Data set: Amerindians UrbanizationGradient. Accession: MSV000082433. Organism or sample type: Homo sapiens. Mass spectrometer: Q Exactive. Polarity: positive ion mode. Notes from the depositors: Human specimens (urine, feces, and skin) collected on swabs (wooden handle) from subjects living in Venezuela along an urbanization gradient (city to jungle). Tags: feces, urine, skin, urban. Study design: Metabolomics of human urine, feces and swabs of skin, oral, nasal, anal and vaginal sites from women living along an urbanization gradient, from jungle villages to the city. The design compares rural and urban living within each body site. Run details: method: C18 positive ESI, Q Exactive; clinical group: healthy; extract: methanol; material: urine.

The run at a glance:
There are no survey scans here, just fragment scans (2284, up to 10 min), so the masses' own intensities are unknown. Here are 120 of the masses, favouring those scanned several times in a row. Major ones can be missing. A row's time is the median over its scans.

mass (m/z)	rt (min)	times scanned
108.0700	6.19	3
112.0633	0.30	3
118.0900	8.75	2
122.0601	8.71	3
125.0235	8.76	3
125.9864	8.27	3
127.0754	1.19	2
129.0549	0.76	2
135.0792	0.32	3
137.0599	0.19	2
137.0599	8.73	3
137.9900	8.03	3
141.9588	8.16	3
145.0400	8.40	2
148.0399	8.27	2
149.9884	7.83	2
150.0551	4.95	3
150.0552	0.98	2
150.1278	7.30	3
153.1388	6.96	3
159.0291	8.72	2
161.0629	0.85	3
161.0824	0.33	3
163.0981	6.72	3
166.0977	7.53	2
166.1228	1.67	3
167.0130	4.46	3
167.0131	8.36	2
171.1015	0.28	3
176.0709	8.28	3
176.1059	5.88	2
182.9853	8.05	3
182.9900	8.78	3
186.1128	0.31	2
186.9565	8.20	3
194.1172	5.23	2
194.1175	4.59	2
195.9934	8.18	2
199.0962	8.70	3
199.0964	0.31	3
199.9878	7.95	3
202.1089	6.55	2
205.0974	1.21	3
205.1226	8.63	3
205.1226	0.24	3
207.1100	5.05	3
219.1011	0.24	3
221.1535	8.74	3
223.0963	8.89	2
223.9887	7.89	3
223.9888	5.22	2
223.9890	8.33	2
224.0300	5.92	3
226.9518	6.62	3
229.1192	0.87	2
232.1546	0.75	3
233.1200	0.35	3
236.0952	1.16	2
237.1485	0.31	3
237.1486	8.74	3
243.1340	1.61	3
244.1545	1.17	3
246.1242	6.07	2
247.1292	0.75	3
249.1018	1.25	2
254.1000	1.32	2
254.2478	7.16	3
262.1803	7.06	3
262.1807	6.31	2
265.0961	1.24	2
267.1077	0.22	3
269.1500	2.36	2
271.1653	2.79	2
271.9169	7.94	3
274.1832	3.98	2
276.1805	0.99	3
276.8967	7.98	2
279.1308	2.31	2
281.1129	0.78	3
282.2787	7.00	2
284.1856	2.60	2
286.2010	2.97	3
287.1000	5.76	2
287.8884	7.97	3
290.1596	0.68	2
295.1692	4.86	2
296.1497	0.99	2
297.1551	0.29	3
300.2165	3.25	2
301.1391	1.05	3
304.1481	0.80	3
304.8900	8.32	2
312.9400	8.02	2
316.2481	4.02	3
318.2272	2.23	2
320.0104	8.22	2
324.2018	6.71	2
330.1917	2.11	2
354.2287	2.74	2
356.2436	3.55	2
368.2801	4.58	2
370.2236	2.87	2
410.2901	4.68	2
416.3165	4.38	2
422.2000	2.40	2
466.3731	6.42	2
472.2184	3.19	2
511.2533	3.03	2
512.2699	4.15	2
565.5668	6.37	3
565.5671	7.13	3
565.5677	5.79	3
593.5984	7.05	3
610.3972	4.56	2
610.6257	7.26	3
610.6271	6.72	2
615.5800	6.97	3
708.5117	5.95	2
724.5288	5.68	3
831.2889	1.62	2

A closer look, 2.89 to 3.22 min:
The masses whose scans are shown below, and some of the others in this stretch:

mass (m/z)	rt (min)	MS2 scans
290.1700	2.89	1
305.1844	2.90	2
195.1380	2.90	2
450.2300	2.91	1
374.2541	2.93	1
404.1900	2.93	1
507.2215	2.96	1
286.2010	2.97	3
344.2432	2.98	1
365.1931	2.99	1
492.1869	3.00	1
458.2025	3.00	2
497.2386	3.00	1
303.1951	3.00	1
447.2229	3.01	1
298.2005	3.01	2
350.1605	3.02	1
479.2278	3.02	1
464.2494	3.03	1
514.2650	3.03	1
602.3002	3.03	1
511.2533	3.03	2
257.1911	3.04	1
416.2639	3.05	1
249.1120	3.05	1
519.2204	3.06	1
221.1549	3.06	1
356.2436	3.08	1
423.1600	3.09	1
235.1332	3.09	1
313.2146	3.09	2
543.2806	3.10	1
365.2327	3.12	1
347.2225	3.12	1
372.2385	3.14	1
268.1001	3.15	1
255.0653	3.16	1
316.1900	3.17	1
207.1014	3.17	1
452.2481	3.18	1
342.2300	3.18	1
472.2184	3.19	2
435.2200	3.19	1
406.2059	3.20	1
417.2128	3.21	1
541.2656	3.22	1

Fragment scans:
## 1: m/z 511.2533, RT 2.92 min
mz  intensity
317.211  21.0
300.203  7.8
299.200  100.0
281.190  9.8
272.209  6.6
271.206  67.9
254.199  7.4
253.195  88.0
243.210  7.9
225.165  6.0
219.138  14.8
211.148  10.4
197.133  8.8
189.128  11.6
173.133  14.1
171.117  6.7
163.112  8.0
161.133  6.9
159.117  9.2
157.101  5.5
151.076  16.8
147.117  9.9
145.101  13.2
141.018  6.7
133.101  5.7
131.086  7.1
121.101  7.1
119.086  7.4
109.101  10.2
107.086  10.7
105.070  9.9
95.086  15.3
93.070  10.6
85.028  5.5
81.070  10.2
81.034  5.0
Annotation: Ion C26H39O10+, likely [M+H]+ of C26H38O10; structure open.
Peak formulas, by exact mass: 81.034: C5H5O+ | 81.070: C6H9+ | 85.028: C4H5O2+ | 93.070: C7H9+ | 95.086: C7H11+ | 105.070: C8H9+ | 107.086: C8H11+ | 109.101: C8H13+ | 119.086: C9H11+ | 121.101: C9H13+ | 131.086: C10H11+ | 133.101: C10H13+ | 141.018: C6H5O4+ | 145.101: C11H13+ | 147.117: C11H15+ | 151.076: C9H11O2+ | 157.101: C12H13+ | 159.117: C12H15+ | 161.133: C12H17+ | 163.112: C11H15O+ | 171.117: C13H15+ | 173.133: C13H17+ | 189.128: C13H17O+ | 197.133: C15H17+ | 211.148: C16H19+ | 219.138: C14H19O2+ | 225.165: C17H21+ | 243.210: C18H27+ | 253.195: C19H25+ | 271.206: C19H27O+ | 281.190: C20H25O+ | 299.200: C20H27O2+ | 317.211: C20H29O3+

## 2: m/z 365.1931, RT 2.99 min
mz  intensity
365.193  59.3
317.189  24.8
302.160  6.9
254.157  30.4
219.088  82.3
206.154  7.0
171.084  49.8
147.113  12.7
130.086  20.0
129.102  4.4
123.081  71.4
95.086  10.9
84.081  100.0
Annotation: Neutral losses: CH4S to 317.189. Tentative formulas, best first: C16H33N2O3S2+, score 0.76; C16H25N6O4+, score 0.09. If right, neutral C16H32N2O3S2, [M+H]+. If C16H33N2O3S2+: assigned product ions: 317.189 C15H29N2O3S+, 302.160 C15H28NOS2+, 254.157 C14H24NOS+, 219.088 C10H19OS2+, 206.154 C13H20NO+, 171.084 C9H15OS+, 147.113 C6H15N2O2+, 130.086 C6H12NO2+, 129.102 C6H13N2O+, 123.081 C8H11O+, 95.086 C7H11+, 84.081 C5H10N+. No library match.

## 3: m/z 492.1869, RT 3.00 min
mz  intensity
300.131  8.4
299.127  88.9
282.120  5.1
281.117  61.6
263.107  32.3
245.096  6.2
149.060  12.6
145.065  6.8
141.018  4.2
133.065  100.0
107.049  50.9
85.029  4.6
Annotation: [M+NH4]+ of C24H26O10; a weak lead is Enterolactone 3''-glucuronide, O=C1OCC(Cc2cccc(OC3OC(C(=O)O)C(O)C(O)C3O)c2)C1Cc1cccc(O)c1 or something close to it.
Ranked candidates for C24H26O10 [M+NH4]+: 0.26 Enterolactone 3''-glucuronide, O=C1OCC(Cc2cccc(OC3OC(C(=O)O)C(O)C(O)C3O)c2)C1Cc1cccc(O)c1 | 0.24 Enterolactone 3'-glucuronide, O=C1OCC(Cc2cccc(O)c2)C1Cc1cccc(OC2OC(C(=O)O)C(O)C(O)C2O)c1 | 0.50 something else
Peak formulas, by exact mass: 85.029: C4H5O2+ | 107.049: C7H7O+ | 133.065: C9H9O+ | 141.018: C6H5O4+ | 145.065: C10H9O+ | 149.060: C9H9O2+ | 245.096: C18H13O+ | 263.107: C18H15O2+ | 281.117: C18H17O3+ | 299.127: C18H19O4+

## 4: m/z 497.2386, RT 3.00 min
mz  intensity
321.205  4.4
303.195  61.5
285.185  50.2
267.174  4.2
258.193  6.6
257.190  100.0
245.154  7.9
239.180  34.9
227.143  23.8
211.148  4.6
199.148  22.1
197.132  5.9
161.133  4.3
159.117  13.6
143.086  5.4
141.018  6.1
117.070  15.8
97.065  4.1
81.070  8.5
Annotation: Ion C25H37O10+, likely [M+H]+ of C25H36O10; structure open.
Peak formulas, by exact mass: 81.070: C6H9+ | 97.065: C6H9O+ | 117.070: C9H9+ | 141.018: C6H5O4+ | 143.086: C11H11+ | 159.117: C12H15+ | 161.133: C12H17+ | 197.132: C15H17+ | 199.148: C15H19+ | 211.148: C16H19+ | 227.143: C16H19O+ | 239.180: C18H23+ | 245.154: C16H21O2+ | 257.190: C18H25O+ | 267.174: C19H23O+ | 285.185: C19H25O2+ | 303.195: C19H27O3+ | 321.205: C19H29O4+

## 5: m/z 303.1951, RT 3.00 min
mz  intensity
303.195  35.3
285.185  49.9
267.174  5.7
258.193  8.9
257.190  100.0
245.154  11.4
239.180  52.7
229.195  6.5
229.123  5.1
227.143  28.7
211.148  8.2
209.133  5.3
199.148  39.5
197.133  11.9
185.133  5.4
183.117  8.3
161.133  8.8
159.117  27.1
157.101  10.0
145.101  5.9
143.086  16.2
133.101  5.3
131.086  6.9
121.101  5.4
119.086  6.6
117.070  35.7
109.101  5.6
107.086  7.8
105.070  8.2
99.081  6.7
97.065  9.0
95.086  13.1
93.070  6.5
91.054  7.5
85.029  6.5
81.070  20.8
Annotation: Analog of Damsin (C=C1C(=O)OC2C1CCC(C)C1CCC(=O)C12C); mass difference +54.0470, +C4H6. So [M+H]+ of C19H26O3. The formula is firmer than the structure.
Peak formulas, by exact mass: 81.070: C6H9+ | 91.054: C7H7+ | 93.070: C7H9+ | 95.086: C7H11+ | 97.065: C6H9O+ | 105.070: C8H9+ | 107.086: C8H11+ | 117.070: C9H9+ | 119.086: C9H11+ | 121.101: C9H13+ | 131.086: C10H11+ | 133.101: C10H13+ | 143.086: C11H11+ | 145.101: C11H13+ | 157.101: C12H13+ | 159.117: C12H15+ | 161.133: C12H17+ | 183.117: C14H15+ | 185.133: C14H17+ | 197.133: C15H17+ | 199.148: C15H19+ | 211.148: C16H19+ loss of C3H8O3 | 227.143: C16H19O+ loss of C3H8O2 | 229.123: C15H17O2+ loss of C4H10O | 229.195: C17H25+ loss of C2H2O3 | 239.180: C18H23+ loss of CH2O2 + H2O | 245.154: C16H21O2+ loss of C3H6O | 257.190: C18H25O+ loss of CH2O2 | 267.174: C19H23O+ loss of 2 H2O | 285.185: C19H25O2+ loss of H2O | 303.195: precursor

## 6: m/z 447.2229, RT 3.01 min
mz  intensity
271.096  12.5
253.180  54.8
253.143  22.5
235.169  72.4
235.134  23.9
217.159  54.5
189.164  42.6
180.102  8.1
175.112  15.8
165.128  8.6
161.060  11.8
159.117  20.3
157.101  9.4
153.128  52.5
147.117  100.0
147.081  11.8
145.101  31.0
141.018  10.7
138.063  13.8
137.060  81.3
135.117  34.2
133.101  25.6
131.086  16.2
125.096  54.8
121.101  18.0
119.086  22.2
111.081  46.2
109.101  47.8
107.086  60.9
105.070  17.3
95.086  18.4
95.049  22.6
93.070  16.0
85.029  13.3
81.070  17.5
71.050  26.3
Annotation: Ion C21H35O10+, likely [M+H]+ of C21H34O10; structure open.
Peak formulas, by exact mass: 71.050: C4H7O+ | 81.070: C6H9+ | 85.029: C4H5O2+ | 93.070: C7H9+ | 95.049: C6H7O+ | 95.086: C7H11+ | 105.070: C8H9+ | 107.086: C8H11+ | 109.101: C8H13+ | 111.081: C7H11O+ | 119.086: C9H11+ | 121.101: C9H13+ | 125.096: C8H13O+ | 131.086: C10H11+ | 133.101: C10H13+ | 135.117: C10H15+ | 137.060: C8H9O2+ | 141.018: C6H5O4+ | 145.101: C11H13+ | 147.081: C10H11O+ | 147.117: C11H15+ | 153.128: C10H17O+ | 157.101: C12H13+ | 159.117: C12H15+ | 161.060: C10H9O2+ | 165.128: C11H17O+ | 175.112: C12H15O+ | 189.164: C14H21+ | 217.159: C15H21O+ | 235.134: C14H19O3+ | 235.169: C15H23O2+ | 253.143: C14H21O4+ | 253.180: C15H25O3+

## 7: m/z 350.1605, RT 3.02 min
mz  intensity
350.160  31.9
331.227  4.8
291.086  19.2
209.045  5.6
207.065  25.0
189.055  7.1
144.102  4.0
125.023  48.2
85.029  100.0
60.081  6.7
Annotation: Ion formula C18H24NO6+; adduct and structure open.
Peak formulas, by exact mass: 60.081: C3H10N+ | 85.029: C4H5O2+ | 125.023: C6H5O3+ | 144.102: C7H14NO2+ | 189.055: C11H9O3+ | 207.065: C11H11O4+ | 209.045: C10H9O5+ | 291.086: C15H15O6+ loss of C3H9N | 350.160: precursor

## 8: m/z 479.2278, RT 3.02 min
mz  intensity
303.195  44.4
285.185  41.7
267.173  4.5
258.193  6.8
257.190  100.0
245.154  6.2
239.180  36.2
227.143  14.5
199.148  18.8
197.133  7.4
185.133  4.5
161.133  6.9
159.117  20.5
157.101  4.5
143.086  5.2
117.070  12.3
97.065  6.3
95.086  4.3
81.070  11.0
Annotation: Appears at about the same time as scan 4, and together they fit one molecule, C25H36O10, as [M+H]+ there and [M+H-H2O]+ here. So this ion is probably C25H35O9+.
Peak formulas, by exact mass: 81.070: C6H9+ | 95.086: C7H11+ | 97.065: C6H9O+ | 117.070: C9H9+ | 143.086: C11H11+ | 157.101: C12H13+ | 159.117: C12H15+ | 161.133: C12H17+ | 185.133: C14H17+ | 197.133: C15H17+ | 199.148: C15H19+ | 227.143: C16H19O+ | 239.180: C18H23+ | 245.154: C16H21O2+ | 257.190: C18H25O+ | 285.185: C19H25O2+ | 303.195: C19H27O3+

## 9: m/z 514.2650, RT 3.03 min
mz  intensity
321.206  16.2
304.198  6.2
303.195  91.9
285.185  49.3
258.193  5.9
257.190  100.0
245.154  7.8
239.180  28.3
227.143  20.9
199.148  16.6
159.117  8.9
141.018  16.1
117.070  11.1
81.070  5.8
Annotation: Appears at about the same time as scan 4, and together they fit one molecule, C25H36O10, as [M+H]+ there and [M+NH4]+ here. That would make the ion C25H40NO10+.
Peak formulas, by exact mass: 81.070: C6H9+ | 117.070: C9H9+ | 141.018: C6H5O4+ | 159.117: C12H15+ | 199.148: C15H19+ | 227.143: C16H19O+ | 239.180: C18H23+ | 245.154: C16H21O2+ | 257.190: C18H25O+ | 285.185: C19H25O2+ | 303.195: C19H27O3+ | 321.206: C19H29O4+

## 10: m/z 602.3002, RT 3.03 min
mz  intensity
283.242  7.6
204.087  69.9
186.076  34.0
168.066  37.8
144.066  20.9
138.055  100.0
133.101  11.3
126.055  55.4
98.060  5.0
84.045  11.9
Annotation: Tentative composition C29H48NO10S+.
Peak formulas, by exact mass: 84.045: C4H6NO+ | 98.060: C5H8NO+ | 126.055: C6H8NO2+ | 133.101: C10H13+ | 138.055: C7H8NO2+ | 144.066: C6H10NO3+ | 168.066: C8H10NO3+ | 186.076: C8H12NO4+ | 204.087: C8H14NO5+ | 283.242: C21H31+

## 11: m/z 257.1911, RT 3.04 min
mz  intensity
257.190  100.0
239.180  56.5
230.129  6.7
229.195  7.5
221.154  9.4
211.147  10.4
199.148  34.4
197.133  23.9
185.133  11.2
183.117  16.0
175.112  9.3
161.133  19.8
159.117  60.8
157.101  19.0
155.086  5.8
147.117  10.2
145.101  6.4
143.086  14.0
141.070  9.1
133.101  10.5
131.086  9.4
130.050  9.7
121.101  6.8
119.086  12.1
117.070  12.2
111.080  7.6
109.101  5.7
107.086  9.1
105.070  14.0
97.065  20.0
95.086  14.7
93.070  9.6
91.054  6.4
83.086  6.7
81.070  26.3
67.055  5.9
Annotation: Ion formula C18H25O+; adduct and structure open.
Peak formulas, by exact mass: 67.055: C5H7+ | 81.070: C6H9+ | 83.086: C6H11+ | 91.054: C7H7+ | 93.070: C7H9+ | 95.086: C7H11+ | 97.065: C6H9O+ | 105.070: C8H9+ | 107.086: C8H11+ | 109.101: C8H13+ | 111.080: C7H11O+ | 117.070: C9H9+ | 119.086: C9H11+ | 121.101: C9H13+ | 131.086: C10H11+ | 133.101: C10H13+ | 141.070: C11H9+ | 143.086: C11H11+ | 145.101: C11H13+ | 147.117: C11H15+ | 155.086: C12H11+ | 157.101: C12H13+ | 159.117: C12H15+ loss of C6H10O | 161.133: C12H17+ loss of C6H8O | 175.112: C12H15O+ loss of C6H10 | 183.117: C14H15+ loss of C4H10O | 185.133: C14H17+ loss of C4H8O | 197.133: C15H17+ loss of C3H8O | 199.148: C15H19+ loss of C3H6O | 229.195: C17H25+ loss of CO | 239.180: C18H23+ loss of H2O | 257.190: precursor

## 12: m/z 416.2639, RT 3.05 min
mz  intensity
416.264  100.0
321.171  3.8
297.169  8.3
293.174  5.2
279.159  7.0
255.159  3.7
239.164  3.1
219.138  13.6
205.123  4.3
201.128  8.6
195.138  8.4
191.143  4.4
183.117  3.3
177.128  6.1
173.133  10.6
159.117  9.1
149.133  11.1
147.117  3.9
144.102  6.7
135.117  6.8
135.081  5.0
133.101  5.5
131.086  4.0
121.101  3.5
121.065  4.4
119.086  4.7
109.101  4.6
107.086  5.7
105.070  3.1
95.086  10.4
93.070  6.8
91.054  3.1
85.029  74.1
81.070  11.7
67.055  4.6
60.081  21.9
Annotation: Ion C21H38NO7+, likely [M+H]+ of C21H37NO7; structure open.
Peak formulas, by exact mass: 60.081: C3H10N+ | 67.055: C5H7+ | 81.070: C6H9+ | 85.029: C4H5O2+ | 91.054: C7H7+ | 93.070: C7H9+ | 95.086: C7H11+ | 105.070: C8H9+ | 107.086: C8H11+ | 109.101: C8H13+ | 119.086: C9H11+ | 121.065: C8H9O+ | 121.101: C9H13+ | 131.086: C10H11+ | 133.101: C10H13+ | 135.081: C9H11O+ | 135.117: C10H15+ | 144.102: C7H14NO2+ | 147.117: C11H15+ | 149.133: C11H17+ | 159.117: C12H15+ | 173.133: C13H17+ | 177.128: C12H17O+ | 183.117: C14H15+ | 191.143: C13H19O+ | 195.138: C12H19O2+ | 201.128: C14H17O+ | 205.123: C13H17O2+ | 219.138: C14H19O2+ | 239.164: C14H23O3+ | 255.159: C14H23O4+ | 297.169: C16H25O5+ | 321.171: C18H25O5+ | 416.264: precursor

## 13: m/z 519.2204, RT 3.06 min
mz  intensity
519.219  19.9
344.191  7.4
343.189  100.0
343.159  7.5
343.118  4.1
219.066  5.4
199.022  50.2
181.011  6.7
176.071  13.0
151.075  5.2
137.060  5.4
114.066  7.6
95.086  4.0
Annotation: Appears at about the same time as scan 4, and together they fit one molecule, C25H36O10, as [M+H]+ there and [M+Na]+ here. So this ion is probably C25H36NaO10+.
Peak formulas, by exact mass: 95.086: C7H11+ | 137.060: C8H9O2+ | 151.075: C9H11O2+ | 181.011: C6H6NaO5+ | 199.022: C6H8NaO6+ | 219.066: C12H11O4+ | 343.159: C13H27O10+ | 343.189: C19H28NaO4+ | 519.219: precursor

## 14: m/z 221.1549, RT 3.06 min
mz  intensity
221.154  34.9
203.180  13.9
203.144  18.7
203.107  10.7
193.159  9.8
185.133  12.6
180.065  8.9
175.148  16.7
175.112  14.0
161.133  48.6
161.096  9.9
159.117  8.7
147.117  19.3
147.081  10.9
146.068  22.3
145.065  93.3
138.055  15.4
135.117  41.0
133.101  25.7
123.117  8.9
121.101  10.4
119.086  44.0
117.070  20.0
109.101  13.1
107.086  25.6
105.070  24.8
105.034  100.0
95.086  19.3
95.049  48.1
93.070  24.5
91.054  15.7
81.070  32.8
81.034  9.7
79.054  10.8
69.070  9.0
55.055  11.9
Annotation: Ion C14H21O2+, likely [M+H]+ of C14H20O2; structure open.
Peak formulas, by exact mass: 55.055: C4H7+ | 69.070: C5H9+ | 79.054: C6H7+ | 81.034: C5H5O+ | 81.070: C6H9+ | 91.054: C7H7+ | 93.070: C7H9+ | 95.049: C6H7O+ | 95.086: C7H11+ | 105.034: C7H5O+ | 105.070: C8H9+ | 107.086: C8H11+ | 109.101: C8H13+ | 117.070: C9H9+ | 119.086: C9H11+ | 121.101: C9H13+ | 123.117: C9H15+ loss of C5H6O2 | 133.101: C10H13+ loss of C4H8O2 | 135.117: C10H15+ loss of C4H6O2 | 147.081: C10H11O+ loss of C4H10O | 147.117: C11H15+ loss of C3H6O2 | 159.117: C12H15+ loss of C2H6O2 | 161.096: C11H13O+ loss of C3H8O | 161.133: C12H17+ loss of C2H4O2 | 175.112: C12H15O+ loss of C2H6O | 175.148: C13H19+ loss of CH2O2 | 185.133: C14H17+ loss of 2 H2O | 193.159: C13H21O+ loss of CO | 203.144: C14H19O+ loss of H2O | 221.154: precursor

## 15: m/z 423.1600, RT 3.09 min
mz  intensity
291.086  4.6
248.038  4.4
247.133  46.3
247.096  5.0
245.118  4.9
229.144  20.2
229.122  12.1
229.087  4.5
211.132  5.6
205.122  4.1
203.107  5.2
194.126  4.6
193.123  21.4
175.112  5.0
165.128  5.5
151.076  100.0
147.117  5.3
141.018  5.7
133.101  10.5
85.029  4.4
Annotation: Tentative formulas, best first: C28H23O4+, score 0.64; C16H27N2O11+, score 0.19. If C28H23O4+: peaks explained: 247.096 C14H15O4+, 229.087 C14H13O3+, 203.107 C13H15O2+, 175.112 C12H15O+, 151.076 C9H11O2+, 141.018 C6H5O4+, 133.101 C10H13+, 85.029 C4H5O2+. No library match.

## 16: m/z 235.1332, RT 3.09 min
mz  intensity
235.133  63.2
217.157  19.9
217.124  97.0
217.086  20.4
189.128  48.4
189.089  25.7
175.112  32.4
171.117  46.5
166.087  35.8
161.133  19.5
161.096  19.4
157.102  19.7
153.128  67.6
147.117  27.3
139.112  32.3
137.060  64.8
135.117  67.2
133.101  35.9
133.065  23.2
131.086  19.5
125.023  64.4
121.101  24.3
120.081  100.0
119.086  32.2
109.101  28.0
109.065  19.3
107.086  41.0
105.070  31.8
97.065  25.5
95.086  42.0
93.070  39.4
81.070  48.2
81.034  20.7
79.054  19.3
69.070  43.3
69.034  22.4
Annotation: Neutral losses: H2O to 217.124, CH2O2 to 189.128, C2H4O2 to 175.112, CH2O2 + H2O to 171.117. Fragments with one fitting formula: 171.117 C13H15+, 161.133 C12H17+, 157.102 C12H13+, 153.128 C10H17O+, 147.117 C11H15+, 135.117 C10H15+, 133.101 C10H13+, 131.086 C10H11+, 125.023 C6H5O3+, 121.101 C9H13+, 119.086 C9H11+, 109.101 C8H13+, 109.065 C7H9O+, 107.086 C8H11+, 105.070 C8H9+, 97.065 C6H9O+, 95.086 C7H11+, 93.070 C7H9+, 81.070 C6H9+, 81.034 C5H5O+, 79.054 C6H7+, 69.070 C5H9+, 69.034 C4H5O+. No confident formula. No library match.

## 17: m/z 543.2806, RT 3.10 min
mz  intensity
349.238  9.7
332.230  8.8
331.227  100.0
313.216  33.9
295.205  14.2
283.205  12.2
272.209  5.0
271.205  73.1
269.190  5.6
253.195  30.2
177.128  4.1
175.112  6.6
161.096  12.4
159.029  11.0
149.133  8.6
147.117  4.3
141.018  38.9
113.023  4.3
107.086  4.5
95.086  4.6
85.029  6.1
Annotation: Ion C27H43O11+, likely [M+H]+ of C27H42O11; structure open.
Ranked candidates for C27H42O11 [M+H]+: 0.23 CC12CCC(OC3OC(C(=O)O)C(O)C(O)C3O)CC1CCC1C2C(=O)CC2(C)C1CCC2(O)C(O)CO | 0.13 Cortolone-3-glucuronide, CC12CC(OC3OC(C(=O)O)C(O)C(O)C3O)CCC1CCC1C2C(=O)CC2(C)C1CCC2(O)C(O)CO | 0.05 CC12CCC(O)CC1CCC1C2C(O)CC2(C)C1CCC2(O)C(=O)COC1OC(C(=O)O)C(O)C(O)C1O | 0.59 something else
Peak formulas, by exact mass: 85.029: C4H5O2+ | 95.086: C7H11+ | 107.086: C8H11+ | 113.023: C5H5O3+ | 141.018: C6H5O4+ | 147.117: C11H15+ | 149.133: C11H17+ | 159.029: C6H7O5+ | 161.096: C11H13O+ | 175.112: C12H15O+ | 177.128: C12H17O+ | 253.195: C19H25+ | 269.190: C19H25O+ | 271.205: C19H27O+ | 283.205: C20H27O+ | 295.205: C21H27O+ | 313.216: C21H29O2+ | 331.227: C21H31O3+ | 349.238: C21H33O4+

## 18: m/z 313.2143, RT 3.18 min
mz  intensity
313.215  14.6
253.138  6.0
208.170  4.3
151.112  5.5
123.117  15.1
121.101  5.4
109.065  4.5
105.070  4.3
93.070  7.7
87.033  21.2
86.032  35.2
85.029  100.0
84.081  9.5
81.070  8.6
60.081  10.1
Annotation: Fragments with one fitting formula: 123.117 C9H15+, 121.101 C9H13+, 93.070 C7H9+, 85.029 C4H5O2+, 84.081 C5H10N+, 81.070 C6H9+, 60.081 C3H10N+. Commonly read as 85.029 (the acylcarnitine marker), though other structures fit. No confident formula. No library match.

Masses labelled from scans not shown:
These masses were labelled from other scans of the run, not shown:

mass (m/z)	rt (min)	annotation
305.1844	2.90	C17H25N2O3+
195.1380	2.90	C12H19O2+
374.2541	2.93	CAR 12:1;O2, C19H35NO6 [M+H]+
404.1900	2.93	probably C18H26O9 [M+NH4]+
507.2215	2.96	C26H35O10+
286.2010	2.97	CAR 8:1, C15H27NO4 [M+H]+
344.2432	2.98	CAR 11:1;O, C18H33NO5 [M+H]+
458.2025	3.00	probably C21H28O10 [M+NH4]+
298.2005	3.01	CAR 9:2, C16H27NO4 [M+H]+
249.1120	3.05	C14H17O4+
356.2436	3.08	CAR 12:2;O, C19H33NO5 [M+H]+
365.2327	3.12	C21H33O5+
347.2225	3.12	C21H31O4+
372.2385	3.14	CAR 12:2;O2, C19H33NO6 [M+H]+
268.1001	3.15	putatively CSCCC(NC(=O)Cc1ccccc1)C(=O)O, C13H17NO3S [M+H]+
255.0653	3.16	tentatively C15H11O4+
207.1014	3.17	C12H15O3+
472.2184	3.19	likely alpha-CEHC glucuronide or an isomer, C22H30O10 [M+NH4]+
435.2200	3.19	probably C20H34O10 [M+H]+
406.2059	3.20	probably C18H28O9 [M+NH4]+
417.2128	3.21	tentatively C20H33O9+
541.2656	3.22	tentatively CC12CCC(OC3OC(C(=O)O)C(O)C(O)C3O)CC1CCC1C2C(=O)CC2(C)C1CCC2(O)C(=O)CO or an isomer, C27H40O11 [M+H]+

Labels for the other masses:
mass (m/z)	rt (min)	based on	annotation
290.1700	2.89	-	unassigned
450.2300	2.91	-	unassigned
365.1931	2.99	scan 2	unassigned
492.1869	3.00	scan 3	tentatively Enterolactone 3''-glucuronide or an isomer, C24H26O10 [M+NH4]+
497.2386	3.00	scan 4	probably C25H36O10 [M+H]+
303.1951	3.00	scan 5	probably C19H26O3 [M+H]+
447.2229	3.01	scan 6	probably C21H34O10 [M+H]+
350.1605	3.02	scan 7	C18H24NO6+
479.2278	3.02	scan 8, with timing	probably [M+H-H2O]+ of the molecule that gives 497.2386 (C25H36O10)
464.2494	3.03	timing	probably [M+NH4]+ of the molecule that gives 447.2229 (C21H34O10)
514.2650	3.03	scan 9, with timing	probably [M+NH4]+ of the molecule that gives 497.2386 (C25H36O10)
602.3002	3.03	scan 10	tentatively C29H48NO10S+
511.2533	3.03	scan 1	probably C26H38O10 [M+H]+
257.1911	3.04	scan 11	C18H25O+
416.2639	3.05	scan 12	probably C21H37NO7 [M+H]+
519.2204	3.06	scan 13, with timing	probably [M+Na]+ of the molecule that gives 497.2386 (C25H36O10)
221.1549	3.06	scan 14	probably C14H20O2 [M+H]+
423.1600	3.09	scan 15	unassigned
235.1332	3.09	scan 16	unassigned
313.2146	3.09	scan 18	unassigned
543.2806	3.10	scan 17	probably C27H42O11 [M+H]+
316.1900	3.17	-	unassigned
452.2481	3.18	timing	probably [M+NH4]+ of the molecule that gives 435.2200 (C20H34O10)
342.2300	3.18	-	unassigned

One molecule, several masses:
- At 3.00 min, 4 masses probably come from one molecule, C25H36O10: 497.2386 [M+H]+, 519.2204 [M+Na]+, 514.2650 [M+NH4]+ and 479.2278 [M+H-H2O]+.
- At 3.01 min, 2 masses probably come from one molecule, C21H34O10: 447.2229 [M+H]+ and 464.2494 [M+NH4]+.
- At 3.19 min, 2 masses probably come from one molecule, C20H34O10: 435.2200 [M+H]+ and 452.2481 [M+NH4]+.